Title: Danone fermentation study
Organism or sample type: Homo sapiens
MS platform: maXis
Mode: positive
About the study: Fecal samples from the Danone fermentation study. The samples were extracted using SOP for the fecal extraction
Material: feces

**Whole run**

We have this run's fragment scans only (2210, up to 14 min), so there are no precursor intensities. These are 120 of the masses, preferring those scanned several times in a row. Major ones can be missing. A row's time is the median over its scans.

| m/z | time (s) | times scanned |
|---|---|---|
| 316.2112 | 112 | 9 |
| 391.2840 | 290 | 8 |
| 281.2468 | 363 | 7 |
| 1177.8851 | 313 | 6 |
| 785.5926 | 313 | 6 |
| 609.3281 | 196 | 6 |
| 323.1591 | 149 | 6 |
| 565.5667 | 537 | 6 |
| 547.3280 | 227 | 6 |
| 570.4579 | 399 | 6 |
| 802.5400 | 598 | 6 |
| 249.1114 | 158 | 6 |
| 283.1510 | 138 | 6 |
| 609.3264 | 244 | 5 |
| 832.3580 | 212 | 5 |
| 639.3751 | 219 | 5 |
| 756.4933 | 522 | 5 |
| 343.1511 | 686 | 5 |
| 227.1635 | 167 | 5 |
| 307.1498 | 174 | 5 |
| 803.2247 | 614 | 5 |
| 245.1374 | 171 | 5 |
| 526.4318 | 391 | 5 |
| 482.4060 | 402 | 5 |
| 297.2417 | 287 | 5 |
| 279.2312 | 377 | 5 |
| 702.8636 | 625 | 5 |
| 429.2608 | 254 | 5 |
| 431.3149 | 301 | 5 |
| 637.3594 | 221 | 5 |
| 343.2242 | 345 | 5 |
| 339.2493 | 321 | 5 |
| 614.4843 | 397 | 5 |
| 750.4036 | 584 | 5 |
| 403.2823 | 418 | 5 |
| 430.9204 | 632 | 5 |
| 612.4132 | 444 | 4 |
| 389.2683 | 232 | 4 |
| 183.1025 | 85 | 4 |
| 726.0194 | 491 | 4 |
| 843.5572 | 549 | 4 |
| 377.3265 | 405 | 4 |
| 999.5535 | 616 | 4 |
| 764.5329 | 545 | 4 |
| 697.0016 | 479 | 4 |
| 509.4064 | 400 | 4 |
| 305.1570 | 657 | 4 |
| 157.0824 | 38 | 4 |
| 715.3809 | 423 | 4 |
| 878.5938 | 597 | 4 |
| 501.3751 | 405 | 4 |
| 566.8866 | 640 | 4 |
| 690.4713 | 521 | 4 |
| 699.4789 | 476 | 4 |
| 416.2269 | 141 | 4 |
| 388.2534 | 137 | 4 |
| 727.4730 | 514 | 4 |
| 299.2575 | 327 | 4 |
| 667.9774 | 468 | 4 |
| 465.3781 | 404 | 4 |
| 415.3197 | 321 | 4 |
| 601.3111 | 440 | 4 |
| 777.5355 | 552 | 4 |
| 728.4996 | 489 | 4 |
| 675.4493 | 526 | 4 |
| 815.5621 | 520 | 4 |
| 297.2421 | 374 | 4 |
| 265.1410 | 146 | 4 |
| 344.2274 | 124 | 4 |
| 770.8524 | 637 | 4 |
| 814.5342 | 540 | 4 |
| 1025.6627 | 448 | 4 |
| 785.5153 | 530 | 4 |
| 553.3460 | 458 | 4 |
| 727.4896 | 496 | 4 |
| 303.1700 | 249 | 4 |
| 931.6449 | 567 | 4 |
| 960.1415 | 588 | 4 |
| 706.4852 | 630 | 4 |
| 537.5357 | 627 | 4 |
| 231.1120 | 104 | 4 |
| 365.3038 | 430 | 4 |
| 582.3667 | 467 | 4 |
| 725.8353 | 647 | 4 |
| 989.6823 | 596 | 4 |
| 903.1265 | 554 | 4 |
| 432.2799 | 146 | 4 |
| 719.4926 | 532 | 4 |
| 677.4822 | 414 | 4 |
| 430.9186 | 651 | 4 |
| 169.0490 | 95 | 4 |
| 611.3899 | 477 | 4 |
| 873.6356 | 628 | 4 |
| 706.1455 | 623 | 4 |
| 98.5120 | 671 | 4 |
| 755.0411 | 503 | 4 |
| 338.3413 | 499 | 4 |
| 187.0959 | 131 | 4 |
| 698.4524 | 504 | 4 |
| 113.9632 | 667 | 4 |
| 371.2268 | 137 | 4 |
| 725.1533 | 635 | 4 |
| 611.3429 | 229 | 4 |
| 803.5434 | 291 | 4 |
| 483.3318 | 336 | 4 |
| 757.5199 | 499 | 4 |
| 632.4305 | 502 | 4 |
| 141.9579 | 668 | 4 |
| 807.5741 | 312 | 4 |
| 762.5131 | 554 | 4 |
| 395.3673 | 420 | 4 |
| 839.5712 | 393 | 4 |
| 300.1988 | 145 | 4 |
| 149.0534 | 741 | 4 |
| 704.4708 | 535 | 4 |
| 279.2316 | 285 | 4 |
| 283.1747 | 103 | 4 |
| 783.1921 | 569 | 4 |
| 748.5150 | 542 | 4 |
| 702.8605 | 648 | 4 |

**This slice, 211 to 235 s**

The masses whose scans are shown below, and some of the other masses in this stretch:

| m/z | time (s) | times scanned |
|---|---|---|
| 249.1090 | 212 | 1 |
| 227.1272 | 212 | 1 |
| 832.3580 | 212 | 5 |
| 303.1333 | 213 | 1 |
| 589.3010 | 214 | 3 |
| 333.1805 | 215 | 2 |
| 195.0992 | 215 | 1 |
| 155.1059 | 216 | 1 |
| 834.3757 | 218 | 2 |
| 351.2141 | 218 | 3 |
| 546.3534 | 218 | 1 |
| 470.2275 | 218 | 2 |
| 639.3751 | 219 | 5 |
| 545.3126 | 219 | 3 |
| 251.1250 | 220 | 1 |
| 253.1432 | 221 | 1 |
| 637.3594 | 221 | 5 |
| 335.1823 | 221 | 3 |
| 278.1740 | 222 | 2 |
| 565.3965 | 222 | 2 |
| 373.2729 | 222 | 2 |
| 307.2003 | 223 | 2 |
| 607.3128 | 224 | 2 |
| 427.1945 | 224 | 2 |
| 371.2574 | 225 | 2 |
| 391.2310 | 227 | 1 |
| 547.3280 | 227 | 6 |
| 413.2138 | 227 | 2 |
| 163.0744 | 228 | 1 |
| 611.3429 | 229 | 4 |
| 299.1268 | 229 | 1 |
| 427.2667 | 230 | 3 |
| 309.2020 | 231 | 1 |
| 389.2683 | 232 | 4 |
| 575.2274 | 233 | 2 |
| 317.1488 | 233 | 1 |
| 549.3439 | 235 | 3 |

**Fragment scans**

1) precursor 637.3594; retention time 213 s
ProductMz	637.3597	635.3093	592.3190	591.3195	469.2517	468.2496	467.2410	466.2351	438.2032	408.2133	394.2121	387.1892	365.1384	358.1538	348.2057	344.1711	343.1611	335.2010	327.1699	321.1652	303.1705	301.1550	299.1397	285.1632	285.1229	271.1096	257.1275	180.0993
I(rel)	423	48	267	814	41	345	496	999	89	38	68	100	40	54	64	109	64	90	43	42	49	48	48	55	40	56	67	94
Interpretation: Best ion formula, uncertain: C35H49N4O7+.
Annotated peaks: m/z 257.1275 C15H17N2O2+; m/z 301.1550 C17H21N2O3+; m/z 303.1705 C17H23N2O3+; m/z 321.1652 C13H25N2O7+; m/z 327.1699 C19H23N2O3+; m/z 335.2010 C23H27O2+; m/z 344.1711 C19H24N2O4+•; m/z 348.2057 C22H26N3O+; m/z 358.1538 C22H20N3O2+; m/z 365.1384 C22H21O5+; m/z 387.1892 C21H27N2O5+; m/z 394.2121 C23H28N3O3+; m/z 466.2351 C28H34O6+•; m/z 637.3597 precursor

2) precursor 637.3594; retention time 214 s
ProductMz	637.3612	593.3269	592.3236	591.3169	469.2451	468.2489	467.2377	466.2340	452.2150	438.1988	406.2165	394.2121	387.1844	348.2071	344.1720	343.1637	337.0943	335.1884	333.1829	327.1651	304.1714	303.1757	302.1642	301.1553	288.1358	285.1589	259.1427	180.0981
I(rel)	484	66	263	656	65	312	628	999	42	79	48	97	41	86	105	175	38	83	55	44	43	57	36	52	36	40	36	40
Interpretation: Best ion formula, uncertain: C35H49N4O7+.
Annotated peaks: m/z 180.0981 C5H14N3O4+; m/z 285.1589 C17H21N2O2+; m/z 327.1651 C14H23N4O5+; m/z 333.1829 C23H25O2+; m/z 343.1637 C19H23N2O4+; m/z 344.1720 C19H24N2O4+•; m/z 387.1844 C16H27N4O7+; m/z 394.2121 C23H28N3O3+; m/z 438.1988 C24H28N3O5+; m/z 452.2150 C25H30N3O5+; m/z 467.2377 C26H33N3O5+•; m/z 591.3169 C33H43N4O6+ (loss of C2H6O); m/z 637.3612 precursor

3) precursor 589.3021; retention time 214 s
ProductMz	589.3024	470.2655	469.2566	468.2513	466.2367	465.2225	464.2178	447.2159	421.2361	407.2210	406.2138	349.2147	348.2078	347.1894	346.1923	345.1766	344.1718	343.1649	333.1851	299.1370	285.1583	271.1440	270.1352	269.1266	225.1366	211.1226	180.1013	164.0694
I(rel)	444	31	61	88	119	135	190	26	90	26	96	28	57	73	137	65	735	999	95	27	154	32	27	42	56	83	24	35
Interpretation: C33H41N4O6+; most likely C33H40N4O6 as [M+H]+. No structure assigned. Likely class: Tetrapyrroles and derivatives.
Possible structures for C33H40N4O6 [M+H]+ (probability): C=CC1=C(C)C(CC2=NC(=Cc3[nH]c(CC4NC(=O)C(C)=C4CC)c(C)c3CCC(=O)O)C(CCC(=O)O)=C2C)NC1=O 54%; something else 46%
Annotated peaks: m/z 211.1226 C14H15N2+; m/z 225.1366 C15H17N2+; m/z 269.1266 C16H17N2O2+; m/z 285.1583 C17H21N2O2+; m/z 333.1851 C23H25O2+; m/z 343.1649 C19H23N2O4+; m/z 344.1718 C19H24N2O4+•; m/z 346.1923 C24H26O2+•; m/z 347.1894 C14H27N4O6+; m/z 406.2138 C29H28NO+; m/z 465.2225 C26H31N3O5+•; m/z 466.2367 C31H32NO3+; m/z 468.2513 C31H34NO3+; m/z 589.3024 precursor

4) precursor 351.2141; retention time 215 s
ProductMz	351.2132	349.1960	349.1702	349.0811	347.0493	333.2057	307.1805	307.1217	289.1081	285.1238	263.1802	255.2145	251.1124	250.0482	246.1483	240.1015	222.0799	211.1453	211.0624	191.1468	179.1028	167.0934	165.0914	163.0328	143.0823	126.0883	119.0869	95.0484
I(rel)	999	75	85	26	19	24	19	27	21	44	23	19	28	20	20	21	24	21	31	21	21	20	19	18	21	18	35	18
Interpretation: Best ion formula, uncertain: C18H32NaO5+. A better scan would help confirm this.

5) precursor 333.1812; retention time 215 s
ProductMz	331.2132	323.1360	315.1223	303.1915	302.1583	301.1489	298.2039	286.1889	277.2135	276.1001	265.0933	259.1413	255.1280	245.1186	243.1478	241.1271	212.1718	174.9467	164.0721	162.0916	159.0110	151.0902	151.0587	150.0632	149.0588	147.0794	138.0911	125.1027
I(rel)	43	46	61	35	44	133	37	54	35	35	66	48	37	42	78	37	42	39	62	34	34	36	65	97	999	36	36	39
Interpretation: Best ion formula, uncertain: C18H25N2O4+.
Annotated peaks: m/z 149.0588 C9H9O2+; m/z 243.1478 C15H19N2O+ (loss of C3H6O3)

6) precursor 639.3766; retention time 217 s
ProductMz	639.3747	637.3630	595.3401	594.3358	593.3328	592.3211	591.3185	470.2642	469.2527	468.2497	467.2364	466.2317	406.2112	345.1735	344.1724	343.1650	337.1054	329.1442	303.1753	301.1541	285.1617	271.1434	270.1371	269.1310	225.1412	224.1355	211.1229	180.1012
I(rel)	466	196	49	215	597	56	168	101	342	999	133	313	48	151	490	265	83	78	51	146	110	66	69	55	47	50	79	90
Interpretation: Best ion formula, uncertain: C35H51N4O7+.
Annotated peaks: m/z 180.1012 C10H14NO2+; m/z 211.1229 C14H15N2+; m/z 269.1310 C21H17+; m/z 271.1434 C16H19N2O2+; m/z 285.1617 C22H21+; m/z 301.1541 C17H21N2O3+; m/z 329.1442 C13H21N4O6+; m/z 343.1650 C19H23N2O4+; m/z 344.1724 C19H24N2O4+•; m/z 406.2112 C24H28N3O3+; m/z 466.2317 C26H32N3O5+; m/z 470.2642 C26H36N3O5+; m/z 591.3185 C33H43N4O6+; m/z 593.3328 C33H45N4O6+ (loss of C2H6O); m/z 639.3747 precursor

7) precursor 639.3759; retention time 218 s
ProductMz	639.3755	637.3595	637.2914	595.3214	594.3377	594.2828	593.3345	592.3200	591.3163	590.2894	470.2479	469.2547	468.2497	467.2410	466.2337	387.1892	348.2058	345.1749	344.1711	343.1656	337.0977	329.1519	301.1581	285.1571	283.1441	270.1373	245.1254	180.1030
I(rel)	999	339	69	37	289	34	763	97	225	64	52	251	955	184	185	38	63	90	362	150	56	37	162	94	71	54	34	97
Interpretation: Best ion formula, uncertain: C35H51N4O7+. A better scan would help confirm this.
Annotated peaks: m/z 283.1441 C17H19N2O2+; m/z 285.1571 C17H21N2O2+; m/z 301.1581 C22H21O+; m/z 343.1656 C19H23N2O4+; m/z 344.1711 C19H24N2O4+•; m/z 348.2058 C22H26N3O+; m/z 467.2410 C28H35O6+; m/z 591.3163 C33H43N4O6+; m/z 639.3755 precursor

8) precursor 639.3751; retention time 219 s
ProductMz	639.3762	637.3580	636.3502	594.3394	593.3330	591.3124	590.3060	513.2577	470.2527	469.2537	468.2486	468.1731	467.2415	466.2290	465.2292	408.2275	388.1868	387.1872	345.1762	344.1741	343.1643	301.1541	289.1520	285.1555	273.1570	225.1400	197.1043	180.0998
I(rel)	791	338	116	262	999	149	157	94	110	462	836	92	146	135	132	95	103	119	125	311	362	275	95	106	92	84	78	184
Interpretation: C35H51N4O7+; most likely C35H50N4O7 as [M+H]+. No structure assigned. Likely class: Tetrapyrroles and derivatives.
Annotated peaks: m/z 180.0998 C8H12N4O+•; m/z 285.1555 C12H21N4O4+; m/z 289.1520 C16H21N2O3+; m/z 301.1541 C17H21N2O3+; m/z 343.1643 C19H23N2O4+; m/z 344.1741 C22H22N3O+; m/z 387.1872 C16H27N4O7+; m/z 408.2275 C24H30N3O3+; m/z 467.2415 C28H35O6+; m/z 468.1731 C24H26N3O7+; m/z 468.2486 C26H34N3O5+; m/z 469.2537 C26H35N3O5+•; m/z 513.2577 C28H37N2O7+; m/z 591.3124 C33H43N4O6+; m/z 593.3330 C33H45N4O6+ (loss of C2H6O); m/z 639.3762 precursor

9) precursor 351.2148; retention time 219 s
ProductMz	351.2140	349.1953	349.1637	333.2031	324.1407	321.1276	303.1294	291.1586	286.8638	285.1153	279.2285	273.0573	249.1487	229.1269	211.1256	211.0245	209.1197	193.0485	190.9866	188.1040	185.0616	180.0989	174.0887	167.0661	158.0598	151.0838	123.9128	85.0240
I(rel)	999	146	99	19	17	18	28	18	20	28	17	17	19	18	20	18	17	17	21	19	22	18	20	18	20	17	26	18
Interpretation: Best ion formula, uncertain: C20H31O5+. A better scan would help confirm this.

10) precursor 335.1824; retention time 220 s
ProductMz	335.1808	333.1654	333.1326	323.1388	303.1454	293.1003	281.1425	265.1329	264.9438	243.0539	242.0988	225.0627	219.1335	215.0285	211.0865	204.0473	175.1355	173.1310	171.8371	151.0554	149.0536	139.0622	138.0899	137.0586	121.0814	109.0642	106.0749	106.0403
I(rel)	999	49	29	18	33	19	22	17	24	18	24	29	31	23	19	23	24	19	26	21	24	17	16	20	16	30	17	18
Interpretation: Best ion formula, uncertain: C17H28NaO5+. This ion alone may not settle the call.

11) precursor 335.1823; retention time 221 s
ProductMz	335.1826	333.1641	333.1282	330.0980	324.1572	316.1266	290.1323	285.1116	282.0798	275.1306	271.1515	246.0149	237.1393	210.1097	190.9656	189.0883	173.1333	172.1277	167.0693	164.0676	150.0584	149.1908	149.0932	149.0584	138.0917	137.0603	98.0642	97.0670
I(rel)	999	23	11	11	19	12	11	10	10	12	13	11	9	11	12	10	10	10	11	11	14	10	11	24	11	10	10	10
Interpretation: Best ion formula, uncertain: C17H28NaO5+. This ion alone may not settle the call.

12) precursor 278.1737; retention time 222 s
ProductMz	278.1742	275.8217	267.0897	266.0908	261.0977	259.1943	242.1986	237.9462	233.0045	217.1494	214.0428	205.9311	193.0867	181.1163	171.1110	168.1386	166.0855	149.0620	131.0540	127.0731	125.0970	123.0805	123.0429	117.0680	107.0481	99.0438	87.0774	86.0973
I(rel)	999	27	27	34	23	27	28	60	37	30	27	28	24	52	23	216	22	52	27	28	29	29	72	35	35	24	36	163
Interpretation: Ion formula C16H24NO3+; adduct and structure open. A better scan would help confirm this.

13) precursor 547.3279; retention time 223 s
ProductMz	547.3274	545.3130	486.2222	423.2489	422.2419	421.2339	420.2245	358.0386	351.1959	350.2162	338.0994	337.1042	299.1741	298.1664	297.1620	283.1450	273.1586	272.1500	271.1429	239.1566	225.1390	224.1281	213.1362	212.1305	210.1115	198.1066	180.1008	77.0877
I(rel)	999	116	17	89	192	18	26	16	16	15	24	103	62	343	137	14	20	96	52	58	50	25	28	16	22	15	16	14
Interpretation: C32H43N4O4+; most likely C32H42N4O4 as [M+H]+. No structure assigned. A better scan would help confirm this.
Annotated peaks: m/z 180.1008 C10H14NO2+; m/z 210.1115 C11H16NO3+; m/z 224.1281 C12H18NO3+; m/z 271.1429 C16H19N2O2+; m/z 272.1500 C16H20N2O2+•; m/z 273.1586 C16H21N2O2+; m/z 297.1620 C23H21+; m/z 298.1664 C18H22N2O2+•; m/z 299.1741 C18H23N2O2+; m/z 337.1042 C18H15N3O4+•; m/z 420.2245 C25H30N3O3+; m/z 422.2419 C25H32N3O3+; m/z 423.2489 C25H33N3O3+•; m/z 547.3274 precursor

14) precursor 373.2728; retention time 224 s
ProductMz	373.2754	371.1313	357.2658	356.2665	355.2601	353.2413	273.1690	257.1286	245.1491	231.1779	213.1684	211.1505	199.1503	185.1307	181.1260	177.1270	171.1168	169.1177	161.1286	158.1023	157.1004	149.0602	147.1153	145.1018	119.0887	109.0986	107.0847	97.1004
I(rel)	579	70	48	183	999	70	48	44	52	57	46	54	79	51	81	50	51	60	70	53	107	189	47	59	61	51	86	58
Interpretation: Precursor loses H2O to 355.2601. By mass alone: 171.1168 C13H15+, 157.1004 C12H13+, 107.0847 C8H11+, 97.1004 C7H13+. No confident formula. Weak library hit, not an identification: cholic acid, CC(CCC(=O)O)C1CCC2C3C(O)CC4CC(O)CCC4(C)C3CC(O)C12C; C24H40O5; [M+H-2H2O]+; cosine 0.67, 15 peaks.

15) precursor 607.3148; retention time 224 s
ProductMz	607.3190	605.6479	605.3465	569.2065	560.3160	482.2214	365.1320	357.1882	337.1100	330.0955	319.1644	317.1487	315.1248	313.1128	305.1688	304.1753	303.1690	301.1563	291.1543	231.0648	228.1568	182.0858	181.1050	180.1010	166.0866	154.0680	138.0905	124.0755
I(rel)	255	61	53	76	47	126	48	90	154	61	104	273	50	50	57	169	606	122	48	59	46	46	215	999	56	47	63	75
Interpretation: C33H43N4O7+; most likely C33H42N4O7 as [M+H]+. No structure assigned. Likely class: Tetrapyrroles and derivatives.
Annotated peaks: m/z 124.0755 C7H10NO+; m/z 138.0905 C8H12NO+; m/z 180.1010 C10H14NO2+; m/z 291.1543 C12H23N2O6+; m/z 303.1690 C17H23N2O3+; m/z 305.1688 C13H25N2O6+; m/z 313.1128 C12H17N4O6+; m/z 317.1487 C17H21N2O4+; m/z 319.1644 C17H23N2O4+; m/z 330.0955 C17H16NO6+; m/z 357.1882 C18H29O7+; m/z 365.1320 C17H21N2O7+

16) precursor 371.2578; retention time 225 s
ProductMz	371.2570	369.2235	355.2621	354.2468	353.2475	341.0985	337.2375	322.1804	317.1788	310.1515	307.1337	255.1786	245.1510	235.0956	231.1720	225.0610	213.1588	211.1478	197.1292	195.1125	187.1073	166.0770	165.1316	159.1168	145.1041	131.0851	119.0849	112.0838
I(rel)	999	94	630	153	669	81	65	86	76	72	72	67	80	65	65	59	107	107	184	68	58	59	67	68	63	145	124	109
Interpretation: Ion formula C24H35O3+; adduct and structure open.

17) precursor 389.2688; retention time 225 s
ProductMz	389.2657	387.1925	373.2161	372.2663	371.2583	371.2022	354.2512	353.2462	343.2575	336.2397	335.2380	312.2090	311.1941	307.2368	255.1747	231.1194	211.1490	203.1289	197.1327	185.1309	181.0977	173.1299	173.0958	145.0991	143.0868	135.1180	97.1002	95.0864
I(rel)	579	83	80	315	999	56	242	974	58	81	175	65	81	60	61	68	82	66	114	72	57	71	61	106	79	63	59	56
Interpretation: Ion formula C24H37O4+; adduct and structure open. Likely class: Steroids and steroid derivatives. A better scan would help confirm this.
Annotated peaks: m/z 97.1002 C7H13+; m/z 173.0958 C12H13O+; m/z 185.1309 C14H17+; m/z 197.1327 C15H17+; m/z 255.1747 C18H23O+; m/z 353.2462 C24H33O2+ (loss of 2 H2O); m/z 371.2583 C24H35O3+ (loss of H2O); m/z 372.2663 C24H36O3+•; m/z 389.2657 precursor

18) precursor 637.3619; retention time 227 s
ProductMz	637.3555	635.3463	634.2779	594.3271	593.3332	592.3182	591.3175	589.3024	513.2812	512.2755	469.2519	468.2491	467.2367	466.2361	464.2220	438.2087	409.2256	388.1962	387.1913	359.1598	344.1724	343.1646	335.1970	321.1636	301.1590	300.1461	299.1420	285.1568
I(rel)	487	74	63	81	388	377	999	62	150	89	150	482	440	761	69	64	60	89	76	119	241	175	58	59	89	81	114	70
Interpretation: Best ion formula, uncertain: C35H49N4O7+.
Annotated peaks: m/z 299.1420 C22H19O+; m/z 301.1590 C22H21O+; m/z 335.1970 C18H27N2O4+; m/z 343.1646 C19H23N2O4+; m/z 344.1724 C19H24N2O4+•; m/z 359.1598 C19H23N2O5+; m/z 387.1913 C21H27N2O5+; m/z 513.2812 C30H41O7+; m/z 589.3024 C33H41N4O6+; m/z 591.3175 C33H43N4O6+ (loss of C2H6O); m/z 593.3332 C33H45N4O6+ (loss of C2H4O); m/z 637.3555 precursor

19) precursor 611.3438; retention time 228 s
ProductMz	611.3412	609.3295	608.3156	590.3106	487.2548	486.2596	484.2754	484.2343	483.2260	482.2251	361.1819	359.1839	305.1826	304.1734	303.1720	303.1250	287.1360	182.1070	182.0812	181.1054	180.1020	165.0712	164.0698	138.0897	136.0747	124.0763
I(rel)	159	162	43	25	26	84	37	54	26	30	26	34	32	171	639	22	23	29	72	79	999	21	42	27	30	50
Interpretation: C33H47N4O7+; most likely C33H46N4O7 as [M+H]+. No structure assigned.
Annotated peaks: m/z 164.0698 C9H10NO2+; m/z 180.1020 C10H14NO2+; m/z 182.0812 C9H12NO3+; m/z 611.3412 precursor

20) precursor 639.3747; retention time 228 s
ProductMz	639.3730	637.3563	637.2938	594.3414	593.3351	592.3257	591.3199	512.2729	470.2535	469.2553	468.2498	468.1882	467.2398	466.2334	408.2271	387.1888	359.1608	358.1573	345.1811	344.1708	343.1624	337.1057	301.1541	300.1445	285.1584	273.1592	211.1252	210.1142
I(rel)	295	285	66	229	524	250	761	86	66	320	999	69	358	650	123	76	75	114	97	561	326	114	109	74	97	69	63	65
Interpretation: C35H51N4O7+; most likely C35H50N4O7 as [M+H]+. No structure assigned.
Annotated peaks: m/z 273.1592 C16H21N2O2+; m/z 285.1584 C17H21N2O2+; m/z 300.1445 C14H22NO6+; m/z 301.1541 C17H21N2O3+; m/z 343.1624 C19H23N2O4+; m/z 345.1811 C19H25N2O4+; m/z 387.1888 C21H27N2O5+; m/z 408.2271 C24H30N3O3+; m/z 467.2398 C28H35O6+; m/z 512.2729 C28H38N3O6+; m/z 639.3730 precursor

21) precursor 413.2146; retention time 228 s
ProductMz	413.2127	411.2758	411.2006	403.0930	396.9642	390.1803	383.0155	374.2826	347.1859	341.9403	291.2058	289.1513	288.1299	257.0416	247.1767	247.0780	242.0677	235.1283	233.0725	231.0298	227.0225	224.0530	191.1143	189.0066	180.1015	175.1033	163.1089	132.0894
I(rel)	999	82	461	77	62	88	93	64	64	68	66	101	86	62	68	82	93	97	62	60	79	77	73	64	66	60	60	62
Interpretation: Ion formula C19H34NaO8+; adduct and structure open. This ion alone may not settle the call.

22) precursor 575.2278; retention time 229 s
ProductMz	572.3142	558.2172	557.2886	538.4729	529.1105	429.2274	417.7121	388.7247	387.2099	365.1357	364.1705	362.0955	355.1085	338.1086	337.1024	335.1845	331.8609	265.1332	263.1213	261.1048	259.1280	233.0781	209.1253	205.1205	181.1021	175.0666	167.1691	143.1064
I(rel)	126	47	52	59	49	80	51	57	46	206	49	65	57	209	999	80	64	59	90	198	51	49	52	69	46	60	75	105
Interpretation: Best ion formula, uncertain: C31H36NaO9+. A better scan would help confirm this.
Annotated peaks: m/z 143.1064 C8H15O2+; m/z 205.1205 C13H17O2+; m/z 233.0781 C11H14NaO4+; m/z 259.1280 C14H20NaO3+; m/z 335.1845 C19H27O5+; m/z 337.1024 C18H18NaO5+; m/z 387.2099 C30H27+; m/z 429.2274 C25H33O6+

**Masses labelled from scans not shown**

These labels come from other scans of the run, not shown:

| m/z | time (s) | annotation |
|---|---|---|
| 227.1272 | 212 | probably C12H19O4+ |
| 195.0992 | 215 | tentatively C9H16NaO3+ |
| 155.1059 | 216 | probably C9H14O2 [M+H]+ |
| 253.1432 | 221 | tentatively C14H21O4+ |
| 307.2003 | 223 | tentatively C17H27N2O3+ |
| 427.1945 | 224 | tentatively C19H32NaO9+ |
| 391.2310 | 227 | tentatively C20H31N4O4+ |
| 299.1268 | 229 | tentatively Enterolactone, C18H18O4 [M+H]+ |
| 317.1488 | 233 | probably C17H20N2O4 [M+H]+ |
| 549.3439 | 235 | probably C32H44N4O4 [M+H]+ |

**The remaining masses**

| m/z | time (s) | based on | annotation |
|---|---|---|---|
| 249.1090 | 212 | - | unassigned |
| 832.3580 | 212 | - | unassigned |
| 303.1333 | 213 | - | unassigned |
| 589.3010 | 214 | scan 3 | probably C33H40N4O6 [M+H]+ |
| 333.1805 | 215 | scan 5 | tentatively C18H25N2O4+ |
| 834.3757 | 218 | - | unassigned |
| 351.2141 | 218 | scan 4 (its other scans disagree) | tentatively C18H32NaO5+ |
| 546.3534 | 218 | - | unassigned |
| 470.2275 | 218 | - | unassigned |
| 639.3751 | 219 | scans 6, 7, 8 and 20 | probably C35H50N4O7 [M+H]+ |
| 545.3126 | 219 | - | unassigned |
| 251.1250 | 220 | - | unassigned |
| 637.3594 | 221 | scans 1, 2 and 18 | tentatively C35H49N4O7+ |
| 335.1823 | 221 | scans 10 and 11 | tentatively C17H28NaO5+ |
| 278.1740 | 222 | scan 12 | probably C16H24NO3+ |
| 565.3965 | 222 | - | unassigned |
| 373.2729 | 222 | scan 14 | unassigned |
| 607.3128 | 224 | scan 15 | probably C33H42N4O7 [M+H]+ |
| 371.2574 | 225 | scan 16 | probably C24H35O3+ |
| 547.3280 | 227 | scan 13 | probably C32H42N4O4 [M+H]+ |
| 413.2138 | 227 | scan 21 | probably C19H34NaO8+ |
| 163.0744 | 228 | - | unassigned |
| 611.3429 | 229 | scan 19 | probably C33H46N4O7 [M+H]+ |
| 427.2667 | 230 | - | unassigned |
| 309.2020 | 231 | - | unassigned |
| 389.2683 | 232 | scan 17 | probably C24H37O4+ |
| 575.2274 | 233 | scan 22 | tentatively C31H36NaO9+ |